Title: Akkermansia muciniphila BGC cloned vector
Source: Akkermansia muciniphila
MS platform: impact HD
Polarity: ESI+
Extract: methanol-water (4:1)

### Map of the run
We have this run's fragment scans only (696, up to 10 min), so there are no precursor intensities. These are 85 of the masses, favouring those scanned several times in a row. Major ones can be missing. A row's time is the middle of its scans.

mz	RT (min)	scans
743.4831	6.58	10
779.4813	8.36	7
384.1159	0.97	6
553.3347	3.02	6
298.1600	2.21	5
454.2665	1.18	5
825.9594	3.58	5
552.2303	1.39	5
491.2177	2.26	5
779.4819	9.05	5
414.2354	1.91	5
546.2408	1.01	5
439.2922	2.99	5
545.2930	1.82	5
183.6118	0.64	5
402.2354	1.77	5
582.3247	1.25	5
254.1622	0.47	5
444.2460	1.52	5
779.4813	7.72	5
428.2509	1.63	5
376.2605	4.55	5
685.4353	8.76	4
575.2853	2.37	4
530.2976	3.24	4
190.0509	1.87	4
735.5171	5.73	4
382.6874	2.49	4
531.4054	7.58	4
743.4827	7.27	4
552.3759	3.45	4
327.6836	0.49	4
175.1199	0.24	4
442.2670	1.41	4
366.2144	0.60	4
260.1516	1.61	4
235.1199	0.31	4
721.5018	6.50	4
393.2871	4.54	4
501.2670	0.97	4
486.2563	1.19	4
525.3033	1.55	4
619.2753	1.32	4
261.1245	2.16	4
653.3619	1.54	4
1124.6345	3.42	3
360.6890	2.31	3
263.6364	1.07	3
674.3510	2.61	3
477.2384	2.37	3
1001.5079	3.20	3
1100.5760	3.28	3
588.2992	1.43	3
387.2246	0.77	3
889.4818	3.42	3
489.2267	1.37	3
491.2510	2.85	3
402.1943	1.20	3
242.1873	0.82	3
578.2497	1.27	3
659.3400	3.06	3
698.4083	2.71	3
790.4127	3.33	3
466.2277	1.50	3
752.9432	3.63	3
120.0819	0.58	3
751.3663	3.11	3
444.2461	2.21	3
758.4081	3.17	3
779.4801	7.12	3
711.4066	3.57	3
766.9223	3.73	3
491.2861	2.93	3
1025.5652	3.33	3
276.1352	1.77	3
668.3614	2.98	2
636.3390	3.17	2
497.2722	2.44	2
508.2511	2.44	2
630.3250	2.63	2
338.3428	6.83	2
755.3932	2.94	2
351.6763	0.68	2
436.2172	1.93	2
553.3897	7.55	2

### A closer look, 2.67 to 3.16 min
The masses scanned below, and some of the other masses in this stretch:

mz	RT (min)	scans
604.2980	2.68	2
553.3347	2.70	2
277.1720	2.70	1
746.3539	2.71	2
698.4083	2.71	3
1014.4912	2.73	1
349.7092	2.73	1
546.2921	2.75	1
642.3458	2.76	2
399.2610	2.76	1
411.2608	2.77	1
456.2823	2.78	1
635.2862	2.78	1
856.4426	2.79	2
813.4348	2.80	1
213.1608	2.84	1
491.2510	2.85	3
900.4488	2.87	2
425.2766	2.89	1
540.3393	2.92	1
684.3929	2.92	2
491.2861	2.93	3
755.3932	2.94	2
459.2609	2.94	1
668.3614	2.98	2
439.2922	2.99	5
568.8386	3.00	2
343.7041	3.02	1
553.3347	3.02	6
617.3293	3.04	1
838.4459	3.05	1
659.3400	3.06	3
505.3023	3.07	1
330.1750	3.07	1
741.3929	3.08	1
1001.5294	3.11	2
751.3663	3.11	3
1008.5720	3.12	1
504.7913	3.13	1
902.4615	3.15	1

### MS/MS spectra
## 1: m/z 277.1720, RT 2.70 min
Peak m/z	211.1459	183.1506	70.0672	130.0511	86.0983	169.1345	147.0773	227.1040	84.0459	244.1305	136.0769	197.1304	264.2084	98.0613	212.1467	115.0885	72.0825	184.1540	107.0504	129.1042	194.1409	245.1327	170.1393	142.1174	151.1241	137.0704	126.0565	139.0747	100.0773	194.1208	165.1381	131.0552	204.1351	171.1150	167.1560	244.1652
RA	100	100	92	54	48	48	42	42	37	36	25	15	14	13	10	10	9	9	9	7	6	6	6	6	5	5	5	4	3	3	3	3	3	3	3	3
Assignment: Low-mass fragments fit 129.1042 C6H13N2O+, 115.0885 C5H11N2O+, 86.0983 C5H12N+, 84.0459 C4H6NO+, 72.0825 C4H10N+.

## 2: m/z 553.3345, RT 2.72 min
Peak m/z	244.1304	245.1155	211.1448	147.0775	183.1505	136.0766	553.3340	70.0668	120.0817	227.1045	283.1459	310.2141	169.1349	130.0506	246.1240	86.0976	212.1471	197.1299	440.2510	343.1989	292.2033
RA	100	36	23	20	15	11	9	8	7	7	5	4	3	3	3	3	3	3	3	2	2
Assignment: Tentatively CC(C)CC(N)C(=O)N1CCCC1C(=O)NC(C(=O)N1CCCC1C(=O)NC(CCC(N)=O)C(=O)O)C(C)C or a related isomer (C26H44N6O7, [M+H]+).
Peak assignments:
- m/z 553.3340 C26H45N6O7+ (precursor)
- m/z 310.2141 C16H28N3O3+
- m/z 283.1459 C17H19N2O2+
- m/z 244.1304 C10H18N3O4+
- m/z 211.1448 C11H19N2O2+
- m/z 183.1505 C10H19N2O+
- m/z 147.0775 C5H11N2O3+
- m/z 136.0766 C8H10NO+
- m/z 120.0817 C8H10N+
- m/z 70.0668 C4H8N+

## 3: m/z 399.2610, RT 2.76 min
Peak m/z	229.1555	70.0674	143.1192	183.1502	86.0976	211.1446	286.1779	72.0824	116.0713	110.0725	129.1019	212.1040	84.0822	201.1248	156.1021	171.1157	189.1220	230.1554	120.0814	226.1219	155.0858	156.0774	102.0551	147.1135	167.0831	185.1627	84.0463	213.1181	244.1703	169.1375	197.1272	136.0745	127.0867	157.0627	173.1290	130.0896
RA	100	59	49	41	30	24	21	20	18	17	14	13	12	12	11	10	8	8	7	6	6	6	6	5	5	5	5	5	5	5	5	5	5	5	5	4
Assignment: Likely formula C19H34N4O5 ([M+H]+, ion C19H35N4O5+).
Peak assignments:
- m/z 286.1779 C13H24N3O4+ loss of C6H11NO
- m/z 244.1703 C16H22NO+
- m/z 229.1555 C11H21N2O3+ loss of C8H14N2O2
- m/z 212.1040 C9H14N3O3+ loss of C10H21NO2
- m/z 211.1446 C11H19N2O2+ loss of C8H16N2O3
- m/z 201.1248 C9H17N2O3+ loss of C10H18N2O2
- m/z 197.1272 C5H17N4O4+
- m/z 183.1502 C10H19N2O+
- m/z 173.1290 C8H17N2O2+
- m/z 167.0831 C8H11N2O2+
- m/z 157.0627 C6H9N2O3+
- m/z 156.1021 C8H14NO2+
- m/z 156.0774 C6H10N3O2+
- m/z 155.0858 C12H11+
- m/z 147.1135 C6H15N2O2+
- m/z 143.1192 C7H15N2O+
- m/z 129.1019 C6H13N2O+
- m/z 127.0867 C6H11N2O+
- m/z 120.0814 C8H10N+
- m/z 116.0713 C5H10NO2+
- m/z 110.0725 C5H8N3+
- m/z 102.0551 C4H8NO2+
- m/z 86.0976 C5H12N+
- m/z 84.0822 C5H10N+
- m/z 84.0463 C4H6NO+
- m/z 72.0824 C4H10N+
Structure candidates for C19H34N4O5 [M+H]+, most likely first:
- CCC(C)C(NC(=O)C1CCCN1C(=O)C(NC(=O)C(C)N)C(C)C)C(=O)O (18%)
- CCC(C)C(NC(=O)C1CCCN1C(=O)C(NC(=O)CN)C(C)CC)C(=O)O (in silico) (3%)
- other (79%)

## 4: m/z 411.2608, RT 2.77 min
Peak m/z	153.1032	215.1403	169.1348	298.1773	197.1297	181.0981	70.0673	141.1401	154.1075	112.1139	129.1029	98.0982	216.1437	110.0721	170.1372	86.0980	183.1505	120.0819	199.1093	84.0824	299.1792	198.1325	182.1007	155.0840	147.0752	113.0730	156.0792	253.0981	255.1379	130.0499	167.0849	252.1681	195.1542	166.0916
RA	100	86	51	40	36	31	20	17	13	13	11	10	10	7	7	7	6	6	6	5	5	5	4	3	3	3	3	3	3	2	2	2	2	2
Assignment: Likely formula C20H34N4O5 ([M+H]+, ion C20H35N4O5+).
Peak assignments:
- m/z 298.1773 C14H24N3O4+ loss of C6H11NO
- m/z 215.1403 C10H19N2O3+ loss of C10H16N2O2
- m/z 199.1093 C9H15N2O3+
- m/z 197.1297 C10H17N2O2+
- m/z 183.1505 C10H19N2O+
- m/z 181.0981 C9H13N2O2+
- m/z 169.1348 C9H17N2O+
- m/z 153.1032 C8H13N2O+
- m/z 141.1401 C8H17N2+
- m/z 129.1029 C6H13N2O+
- m/z 120.0819 C8H10N+
- m/z 112.1139 C7H14N+
- m/z 110.0721 C5H8N3+
- m/z 98.0982 C6H12N+
- m/z 86.0980 C5H12N+
- m/z 84.0824 C5H10N+

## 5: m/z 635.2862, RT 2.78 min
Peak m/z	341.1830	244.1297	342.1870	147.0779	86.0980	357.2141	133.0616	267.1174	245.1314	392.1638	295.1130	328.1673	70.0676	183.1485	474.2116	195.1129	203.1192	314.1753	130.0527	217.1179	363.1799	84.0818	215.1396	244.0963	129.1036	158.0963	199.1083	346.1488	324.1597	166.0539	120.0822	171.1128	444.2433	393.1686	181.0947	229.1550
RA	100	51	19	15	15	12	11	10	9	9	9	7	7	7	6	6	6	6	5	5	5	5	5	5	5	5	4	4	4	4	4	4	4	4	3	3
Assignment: Likely formula C29H42N6O8S ([M+H]+, ion C29H43N6O8S+).
Peak assignments:
- m/z 215.1396 C10H19N2O3+
- m/z 203.1192 C12H15N2O+
- m/z 199.1083 C9H15N2O3+
- m/z 158.0963 C11H12N+
- m/z 147.0779 C5H11N2O3+
- m/z 133.0616 C4H9N2O3+
- m/z 129.1036 C6H13N2O+
- m/z 86.0980 C5H12N+
- m/z 84.0818 C5H10N+
Structure candidates for C29H42N6O8S [M+H]+, most likely first:
- CS(=O)CCC(N)C(=O)NC(Cc1ccccc1)C(=O)N1CCCC1C(=O)N1CCCC1C(=O)NC(CCC(N)=O)C(=O)O (in silico) (10%)
- other (90%)

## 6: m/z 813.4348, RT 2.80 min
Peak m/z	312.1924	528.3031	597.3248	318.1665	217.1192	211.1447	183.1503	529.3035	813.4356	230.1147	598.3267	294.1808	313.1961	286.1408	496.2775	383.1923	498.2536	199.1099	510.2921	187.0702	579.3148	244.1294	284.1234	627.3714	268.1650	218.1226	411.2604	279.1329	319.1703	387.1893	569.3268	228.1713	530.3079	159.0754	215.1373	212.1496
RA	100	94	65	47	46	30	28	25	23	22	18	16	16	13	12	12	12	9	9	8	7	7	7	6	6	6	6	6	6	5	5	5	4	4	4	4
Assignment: Likely formula C36H60N8O13 ([M+H]+, ion C36H61N8O13+).
Peak assignments:
- m/z 813.4356 C36H61N8O13+ (precursor)
- m/z 284.1234 C7H18N5O7+
- m/z 228.1713 C11H22N3O2+
- m/z 217.1192 C9H17N2O4+
- m/z 199.1099 C9H15N2O3+
- m/z 183.1503 C10H19N2O+

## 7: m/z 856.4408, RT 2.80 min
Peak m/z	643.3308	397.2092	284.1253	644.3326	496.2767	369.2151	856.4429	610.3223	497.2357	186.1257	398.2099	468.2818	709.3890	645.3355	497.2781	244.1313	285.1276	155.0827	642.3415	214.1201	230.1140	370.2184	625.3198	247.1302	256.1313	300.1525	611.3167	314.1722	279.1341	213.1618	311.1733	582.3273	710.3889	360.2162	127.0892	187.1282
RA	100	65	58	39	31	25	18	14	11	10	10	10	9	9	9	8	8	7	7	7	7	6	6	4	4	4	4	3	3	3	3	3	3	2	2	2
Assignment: Likely formula C37H61N9O14 ([M+H]+, ion C37H62N9O14+). Likely class: Carboxylic acids and derivatives.
Peak assignments:
- m/z 856.4429 C37H62N9O14+ (precursor)
- m/z 214.1201 C9H16N3O3+
- m/z 186.1257 C8H16N3O2+
- m/z 155.0827 C7H11N2O2+
Structure candidates for C37H61N9O14 [M+H]+, most likely first:
- CCC(C)C(NC(=O)C(CCC(=O)O)NC(=O)CNC(=O)C1CCCN1C(=O)C(NC(=O)C(N)CC(N)=O)C(C)C)C(=O)NC(C(=O)NC(CCC(=O)O)C(=O)O)C(C)C (in silico) (7%)
- CC(C)CC(NC(=O)C(CCC(=O)O)NC(=O)CNC(=O)C1CCCN1C(=O)C(NC(=O)C(N)CC(N)=O)C(C)C)C(=O)NC(C(=O)NC(CCC(=O)O)C(=O)O)C(C)C (in silico) (4%)
- other (89%)

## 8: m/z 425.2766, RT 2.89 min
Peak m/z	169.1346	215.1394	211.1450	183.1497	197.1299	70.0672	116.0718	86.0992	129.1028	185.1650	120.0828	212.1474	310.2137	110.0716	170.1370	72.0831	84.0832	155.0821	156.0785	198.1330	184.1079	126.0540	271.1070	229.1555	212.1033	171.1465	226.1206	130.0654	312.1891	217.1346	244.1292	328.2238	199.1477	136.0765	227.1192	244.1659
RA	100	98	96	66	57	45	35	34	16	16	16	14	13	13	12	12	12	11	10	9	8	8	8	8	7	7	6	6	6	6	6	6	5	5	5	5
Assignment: Likely formula C21H36N4O5 ([M+H]+, ion C21H37N4O5+).
Peak assignments:
- m/z 328.2238 C16H30N3O4+ loss of C5H7NO
- m/z 310.2137 C16H28N3O3+ loss of C5H9NO2
- m/z 271.1070 C10H15N4O5+ loss of C11H22
- m/z 244.1659 C11H22N3O3+ loss of C10H15NO2
- m/z 244.1292 C10H18N3O4+ loss of C11H19NO
- m/z 229.1555 C11H21N2O3+ loss of C10H16N2O2
- m/z 227.1192 C14H15N2O+
- m/z 226.1206 C10H16N3O3+ loss of C11H21NO2
- m/z 217.1346 C13H17N2O+
- m/z 215.1394 C10H19N2O3+
- m/z 212.1033 C9H14N3O3+
- m/z 211.1450 C11H19N2O2+
- m/z 197.1299 C10H17N2O2+
- m/z 185.1650 C10H21N2O+
- m/z 184.1079 C8H14N3O2+
- m/z 183.1497 C10H19N2O+
- m/z 169.1346 C9H17N2O+
- m/z 156.0785 C6H10N3O2+
- m/z 155.0821 C7H11N2O2+
- m/z 136.0765 C8H10NO+
- m/z 130.0654 C9H8N+
- m/z 129.1028 C6H13N2O+
- m/z 120.0828 C8H10N+
- m/z 116.0718 C5H10NO2+
- m/z 110.0716 C5H8N3+
Structure candidates for C21H36N4O5 [M+H]+, most likely first:
- CC(C)CC(N)C(=O)N1CCCC1C(=O)NC(C(=O)N1CCCC1C(=O)O)C(C)C (in silico) (14%)
- CCC(C)C(N)C(=O)N1CCCC1C(=O)NC(C(=O)N1CCCC1C(=O)O)C(C)C (in silico) (4%)
- other (82%)

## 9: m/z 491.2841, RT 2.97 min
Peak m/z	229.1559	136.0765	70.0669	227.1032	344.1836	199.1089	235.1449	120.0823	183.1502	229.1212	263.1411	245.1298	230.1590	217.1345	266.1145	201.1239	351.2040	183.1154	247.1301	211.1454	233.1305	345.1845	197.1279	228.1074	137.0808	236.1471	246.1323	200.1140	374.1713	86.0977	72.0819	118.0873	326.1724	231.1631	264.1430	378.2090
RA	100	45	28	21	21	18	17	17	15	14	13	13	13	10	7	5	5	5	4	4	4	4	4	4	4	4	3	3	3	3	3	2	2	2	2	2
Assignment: Likely formula C25H38N4O6 ([M+H]+, ion C25H39N4O6+).
Peak assignments:
- m/z 351.2040 C17H27N4O4+ loss of C8H12O2
- m/z 344.1836 C15H26N3O6+ loss of C10H13N
- m/z 266.1145 C12H16N3O4+
- m/z 263.1411 C14H19N2O3+
- m/z 247.1301 C10H19N2O5+
- m/z 245.1298 C14H17N2O2+
- m/z 235.1449 C13H19N2O2+
- m/z 229.1559 C11H21N2O3+
- m/z 229.1212 C10H17N2O4+
- m/z 227.1032 C10H15N2O4+
- m/z 217.1345 C13H17N2O+
- m/z 201.1239 C9H17N2O3+
- m/z 199.1089 C9H15N2O3+
- m/z 183.1502 C10H19N2O+
- m/z 183.1154 C9H15N2O2+
- m/z 136.0765 C8H10NO+
- m/z 120.0823 C8H10N+
- m/z 70.0669 C4H8N+
Structure candidates for C25H38N4O6 [M+H]+, most likely first:
- tyrosyl-l-valyl-l-prolyl-l-leucine, CC(C)CC(NC(=O)C1CCCN1C(=O)C(NC(=O)C(N)Cc1ccc(O)cc1)C(C)C)C(=O)O (18%)
- CCC(C)C(NC(=O)C1CCCN1C(=O)C(NC(=O)C(N)Cc1ccc(O)cc1)C(C)C)C(=O)O (in silico) (3%)
- other (79%)

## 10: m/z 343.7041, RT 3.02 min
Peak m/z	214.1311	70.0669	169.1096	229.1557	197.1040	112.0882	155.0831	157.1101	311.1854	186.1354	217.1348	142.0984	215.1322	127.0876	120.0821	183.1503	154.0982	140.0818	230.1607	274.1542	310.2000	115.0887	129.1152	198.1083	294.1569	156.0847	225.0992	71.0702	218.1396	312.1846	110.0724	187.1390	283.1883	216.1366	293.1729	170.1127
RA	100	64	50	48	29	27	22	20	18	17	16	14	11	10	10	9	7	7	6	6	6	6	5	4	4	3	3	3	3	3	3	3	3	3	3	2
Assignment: Low-mass fragments fit 120.0821 C8H10N+, 115.0887 C5H11N2O+, 70.0669 C4H8N+.

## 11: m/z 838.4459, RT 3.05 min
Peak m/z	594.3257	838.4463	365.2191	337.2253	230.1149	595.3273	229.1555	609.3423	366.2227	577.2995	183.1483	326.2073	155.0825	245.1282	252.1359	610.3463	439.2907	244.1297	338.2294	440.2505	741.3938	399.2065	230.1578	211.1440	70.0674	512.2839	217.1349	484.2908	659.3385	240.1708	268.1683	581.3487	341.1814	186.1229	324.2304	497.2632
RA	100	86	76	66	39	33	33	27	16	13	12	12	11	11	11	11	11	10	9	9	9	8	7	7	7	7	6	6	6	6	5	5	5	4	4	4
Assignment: Tentatively CCC(C)C(NC(=O)C1CCCN1C(=O)CNC(=O)C1CCCN1C(=O)C(Cc1ccccc1)NC(=O)C1CCCN1)C(=O)N1CCCC1C(=O)NC(CC(N)=O)C(=O)O or a related isomer (C41H59N9O10, [M+H]+). Likely class: Peptidomimetics.
Peak assignments:
- m/z 838.4463 C41H60N9O10+ (precursor)
- m/z 741.3938 C36H53N8O9+ loss of C5H7NO
- m/z 268.1683 C13H22N3O3+
- m/z 252.1359 C12H18N3O3+
- m/z 217.1349 C13H17N2O+
- m/z 155.0825 C7H11N2O2+

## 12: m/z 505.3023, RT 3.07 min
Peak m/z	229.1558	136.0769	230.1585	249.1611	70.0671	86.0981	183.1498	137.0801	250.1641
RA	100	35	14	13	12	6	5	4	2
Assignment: Tentatively CCC(C)C(NC(=O)C1CCCN1C(=O)C(NC(=O)C(N)Cc1ccc(O)cc1)C(C)CC)C(=O)O or a related isomer (C26H40N4O6, [M+H]+). Likely class: Polypeptides.
Peak assignments:
- m/z 249.1611 C14H21N2O2+
- m/z 229.1558 C11H21N2O3+
- m/z 183.1498 C10H19N2O+
- m/z 136.0769 C8H10NO+
- m/z 86.0981 C5H12N+
Structure candidates for C26H40N4O6 [M+H]+, most likely first:
- CCC(C)C(NC(=O)C1CCCN1C(=O)C(NC(=O)C(N)Cc1ccc(O)cc1)C(C)CC)C(=O)O (38%)
- CCC(C)C(NC(=O)C1CCCN1C(=O)C(CC(C)C)NC(=O)C(N)Cc1ccc(O)cc1)C(=O)O (in silico) (3%)
- CCC(C)C(NC(=O)C(N)Cc1ccc(O)cc1)C(=O)N1CCCC1C(=O)NC(CC(C)C)C(=O)O (in silico) (3%)
- other (56%)

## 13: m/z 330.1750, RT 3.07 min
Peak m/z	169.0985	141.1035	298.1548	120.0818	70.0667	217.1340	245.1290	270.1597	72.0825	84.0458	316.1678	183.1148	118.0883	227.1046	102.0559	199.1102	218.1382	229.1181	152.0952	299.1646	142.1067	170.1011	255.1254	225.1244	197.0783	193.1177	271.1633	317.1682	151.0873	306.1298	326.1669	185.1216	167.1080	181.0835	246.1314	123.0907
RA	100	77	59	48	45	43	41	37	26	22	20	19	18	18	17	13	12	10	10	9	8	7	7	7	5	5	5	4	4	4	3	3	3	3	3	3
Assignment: Low-mass fragments fit 120.0818 C8H10N+, 118.0883 C5H12NO2+, 102.0559 C4H8NO2+, 84.0458 C4H6NO+, 72.0825 C4H10N+, 70.0667 C4H8N+.

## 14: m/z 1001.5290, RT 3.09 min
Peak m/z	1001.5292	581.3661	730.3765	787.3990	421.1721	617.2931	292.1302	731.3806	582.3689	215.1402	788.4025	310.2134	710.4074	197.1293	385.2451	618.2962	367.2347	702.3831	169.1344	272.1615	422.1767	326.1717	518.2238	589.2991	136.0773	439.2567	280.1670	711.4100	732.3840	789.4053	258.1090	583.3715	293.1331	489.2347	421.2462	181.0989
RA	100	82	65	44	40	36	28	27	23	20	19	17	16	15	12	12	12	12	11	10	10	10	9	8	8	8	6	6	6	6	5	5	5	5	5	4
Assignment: Likely formula C47H72N10O14 ([M+H]+, ion C47H73N10O14+). Likely class: Carboxylic acids and derivatives.
Peak assignments:
- m/z 1001.5292 C47H73N10O14+ (precursor)
- m/z 215.1402 C10H19N2O3+
- m/z 197.1293 C10H17N2O2+
- m/z 181.0989 C9H13N2O2+
- m/z 169.1344 C9H17N2O+
- m/z 136.0773 C8H10NO+
Structure candidates for C47H72N10O14 [M+H]+, most likely first:
- CC(C)CC(NC(=O)C(NC(=O)C1CCCN1C(=O)C(CCC(=O)O)NC(=O)C(CCC(N)=O)NC(=O)C(N)Cc1ccc(O)cc1)C(C)C)C(=O)NCC(=O)N1CCCC1C(=O)NC(C(=O)O)C(C)C (43%)
- other (57%)

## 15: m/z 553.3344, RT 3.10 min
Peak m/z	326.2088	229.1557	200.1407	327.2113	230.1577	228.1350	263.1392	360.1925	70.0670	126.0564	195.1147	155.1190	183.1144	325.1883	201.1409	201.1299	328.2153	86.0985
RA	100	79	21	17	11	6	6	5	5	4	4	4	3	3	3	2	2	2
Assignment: Tentatively CCC(C)C(NC(=O)C(N)CC(N)=O)C(=O)N1CCCC1C(=O)N1CCCC1C(=O)NC(CC(C)C)C(=O)O or a related isomer (C26H44N6O7, [M+H]+). Likely class: Polypeptides.
Peak assignments:
- m/z 326.2088 C16H28N3O4+
- m/z 229.1557 C11H21N2O3+
- m/z 228.1350 C10H18N3O3+
- m/z 200.1407 C9H18N3O2+

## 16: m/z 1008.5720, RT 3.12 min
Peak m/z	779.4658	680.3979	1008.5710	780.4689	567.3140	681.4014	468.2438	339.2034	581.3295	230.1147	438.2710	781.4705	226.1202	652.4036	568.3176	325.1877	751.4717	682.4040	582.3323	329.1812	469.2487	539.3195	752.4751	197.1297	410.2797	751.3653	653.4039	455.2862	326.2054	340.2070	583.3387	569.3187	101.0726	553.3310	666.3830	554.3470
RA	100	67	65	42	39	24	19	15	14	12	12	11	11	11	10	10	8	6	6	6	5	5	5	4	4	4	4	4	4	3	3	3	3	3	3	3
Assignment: Tentatively CCC(C)C(NC(=O)C(CCC(=O)O)NC(=O)C(CC(C)C)NC(=O)C(CCC(N)=O)NC(=O)C1CCCN1C(=O)C(N)C(C)C)C(=O)NC(C(=O)N1CCCC1C(=O)NC(CC(N)=O)C(=O)O)C(C)C or a related isomer (C46H77N11O14, [M+H]+).
Peak assignments:
- m/z 1008.5710 C46H78N11O14+ (precursor)
- m/z 226.1202 C10H16N3O3+
- m/z 197.1297 C10H17N2O2+

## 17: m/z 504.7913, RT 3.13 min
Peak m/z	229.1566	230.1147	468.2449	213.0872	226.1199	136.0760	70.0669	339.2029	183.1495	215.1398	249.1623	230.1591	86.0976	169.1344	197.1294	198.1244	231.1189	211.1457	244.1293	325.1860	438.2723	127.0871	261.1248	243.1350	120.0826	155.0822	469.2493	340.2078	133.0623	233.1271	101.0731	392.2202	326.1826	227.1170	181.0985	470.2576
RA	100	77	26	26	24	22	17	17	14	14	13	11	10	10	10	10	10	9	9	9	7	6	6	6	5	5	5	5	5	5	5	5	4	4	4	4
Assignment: Low-mass fragments fit 120.0826 C8H10N+, 86.0976 C5H12N+, 70.0669 C4H8N+.

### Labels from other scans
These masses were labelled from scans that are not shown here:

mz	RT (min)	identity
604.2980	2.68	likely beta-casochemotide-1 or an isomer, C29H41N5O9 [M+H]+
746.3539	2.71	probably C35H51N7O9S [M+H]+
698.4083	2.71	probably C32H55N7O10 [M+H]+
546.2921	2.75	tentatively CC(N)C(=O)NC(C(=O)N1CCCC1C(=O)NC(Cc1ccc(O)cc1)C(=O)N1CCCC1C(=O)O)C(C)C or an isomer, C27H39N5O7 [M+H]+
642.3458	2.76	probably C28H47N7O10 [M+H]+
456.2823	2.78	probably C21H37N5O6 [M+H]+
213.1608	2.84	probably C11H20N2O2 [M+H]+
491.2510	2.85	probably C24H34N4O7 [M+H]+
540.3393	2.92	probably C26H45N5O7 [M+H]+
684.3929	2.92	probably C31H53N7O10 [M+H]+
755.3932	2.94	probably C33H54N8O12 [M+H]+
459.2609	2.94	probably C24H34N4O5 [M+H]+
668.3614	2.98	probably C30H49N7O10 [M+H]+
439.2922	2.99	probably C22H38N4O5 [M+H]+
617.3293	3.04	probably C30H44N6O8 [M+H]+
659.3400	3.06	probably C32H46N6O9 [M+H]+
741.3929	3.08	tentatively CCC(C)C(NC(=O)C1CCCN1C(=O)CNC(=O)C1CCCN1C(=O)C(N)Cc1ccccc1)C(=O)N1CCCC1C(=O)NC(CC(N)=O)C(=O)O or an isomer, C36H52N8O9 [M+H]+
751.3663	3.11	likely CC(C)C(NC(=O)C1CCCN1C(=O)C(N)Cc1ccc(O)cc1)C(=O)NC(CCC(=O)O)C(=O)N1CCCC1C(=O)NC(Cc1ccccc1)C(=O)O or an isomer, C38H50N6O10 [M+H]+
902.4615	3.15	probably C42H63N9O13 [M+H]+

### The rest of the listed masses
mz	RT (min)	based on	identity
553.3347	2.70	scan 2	tentatively CC(C)CC(N)C(=O)N1CCCC1C(=O)NC(C(=O)N1CCCC1C(=O)NC(CCC(N)=O)C(=O)O)C(C)C or an isomer, C26H44N6O7 [M+H]+
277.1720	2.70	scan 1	unknown
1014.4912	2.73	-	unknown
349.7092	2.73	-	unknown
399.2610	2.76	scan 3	probably C19H34N4O5 [M+H]+
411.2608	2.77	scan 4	probably C20H34N4O5 [M+H]+
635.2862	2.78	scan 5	probably C29H42N6O8S [M+H]+
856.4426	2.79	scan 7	probably C37H61N9O14 [M+H]+
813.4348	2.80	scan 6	probably C36H60N8O13 [M+H]+
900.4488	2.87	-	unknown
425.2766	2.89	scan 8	probably C21H36N4O5 [M+H]+
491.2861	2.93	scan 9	probably C25H38N4O6 [M+H]+
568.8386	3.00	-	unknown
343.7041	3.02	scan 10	unknown
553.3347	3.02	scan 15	tentatively CCC(C)C(NC(=O)C(N)CC(N)=O)C(=O)N1CCCC1C(=O)N1CCCC1C(=O)NC(CC(C)C)C(=O)O or an isomer, C26H44N6O7 [M+H]+
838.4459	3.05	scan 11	tentatively CCC(C)C(NC(=O)C1CCCN1C(=O)CNC(=O)C1CCCN1C(=O)C(Cc1ccccc1)NC(=O)C1CCCN1)C(=O)N1CCCC1C(=O)NC(CC(N)=O)C(=O)O or an isomer, C41H59N9O10 [M+H]+
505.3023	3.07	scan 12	tentatively CCC(C)C(NC(=O)C1CCCN1C(=O)C(NC(=O)C(N)Cc1ccc(O)cc1)C(C)CC)C(=O)O or an isomer, C26H40N4O6 [M+H]+
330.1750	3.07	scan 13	unknown
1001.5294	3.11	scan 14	probably C47H72N10O14 [M+H]+
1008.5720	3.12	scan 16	tentatively CCC(C)C(NC(=O)C(CCC(=O)O)NC(=O)C(CC(C)C)NC(=O)C(CCC(N)=O)NC(=O)C1CCCN1C(=O)C(N)C(C)C)C(=O)NC(C(=O)N1CCCC1C(=O)NC(CC(N)=O)C(=O)O)C(C)C or an isomer, C46H77N11O14 [M+H]+
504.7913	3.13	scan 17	unknown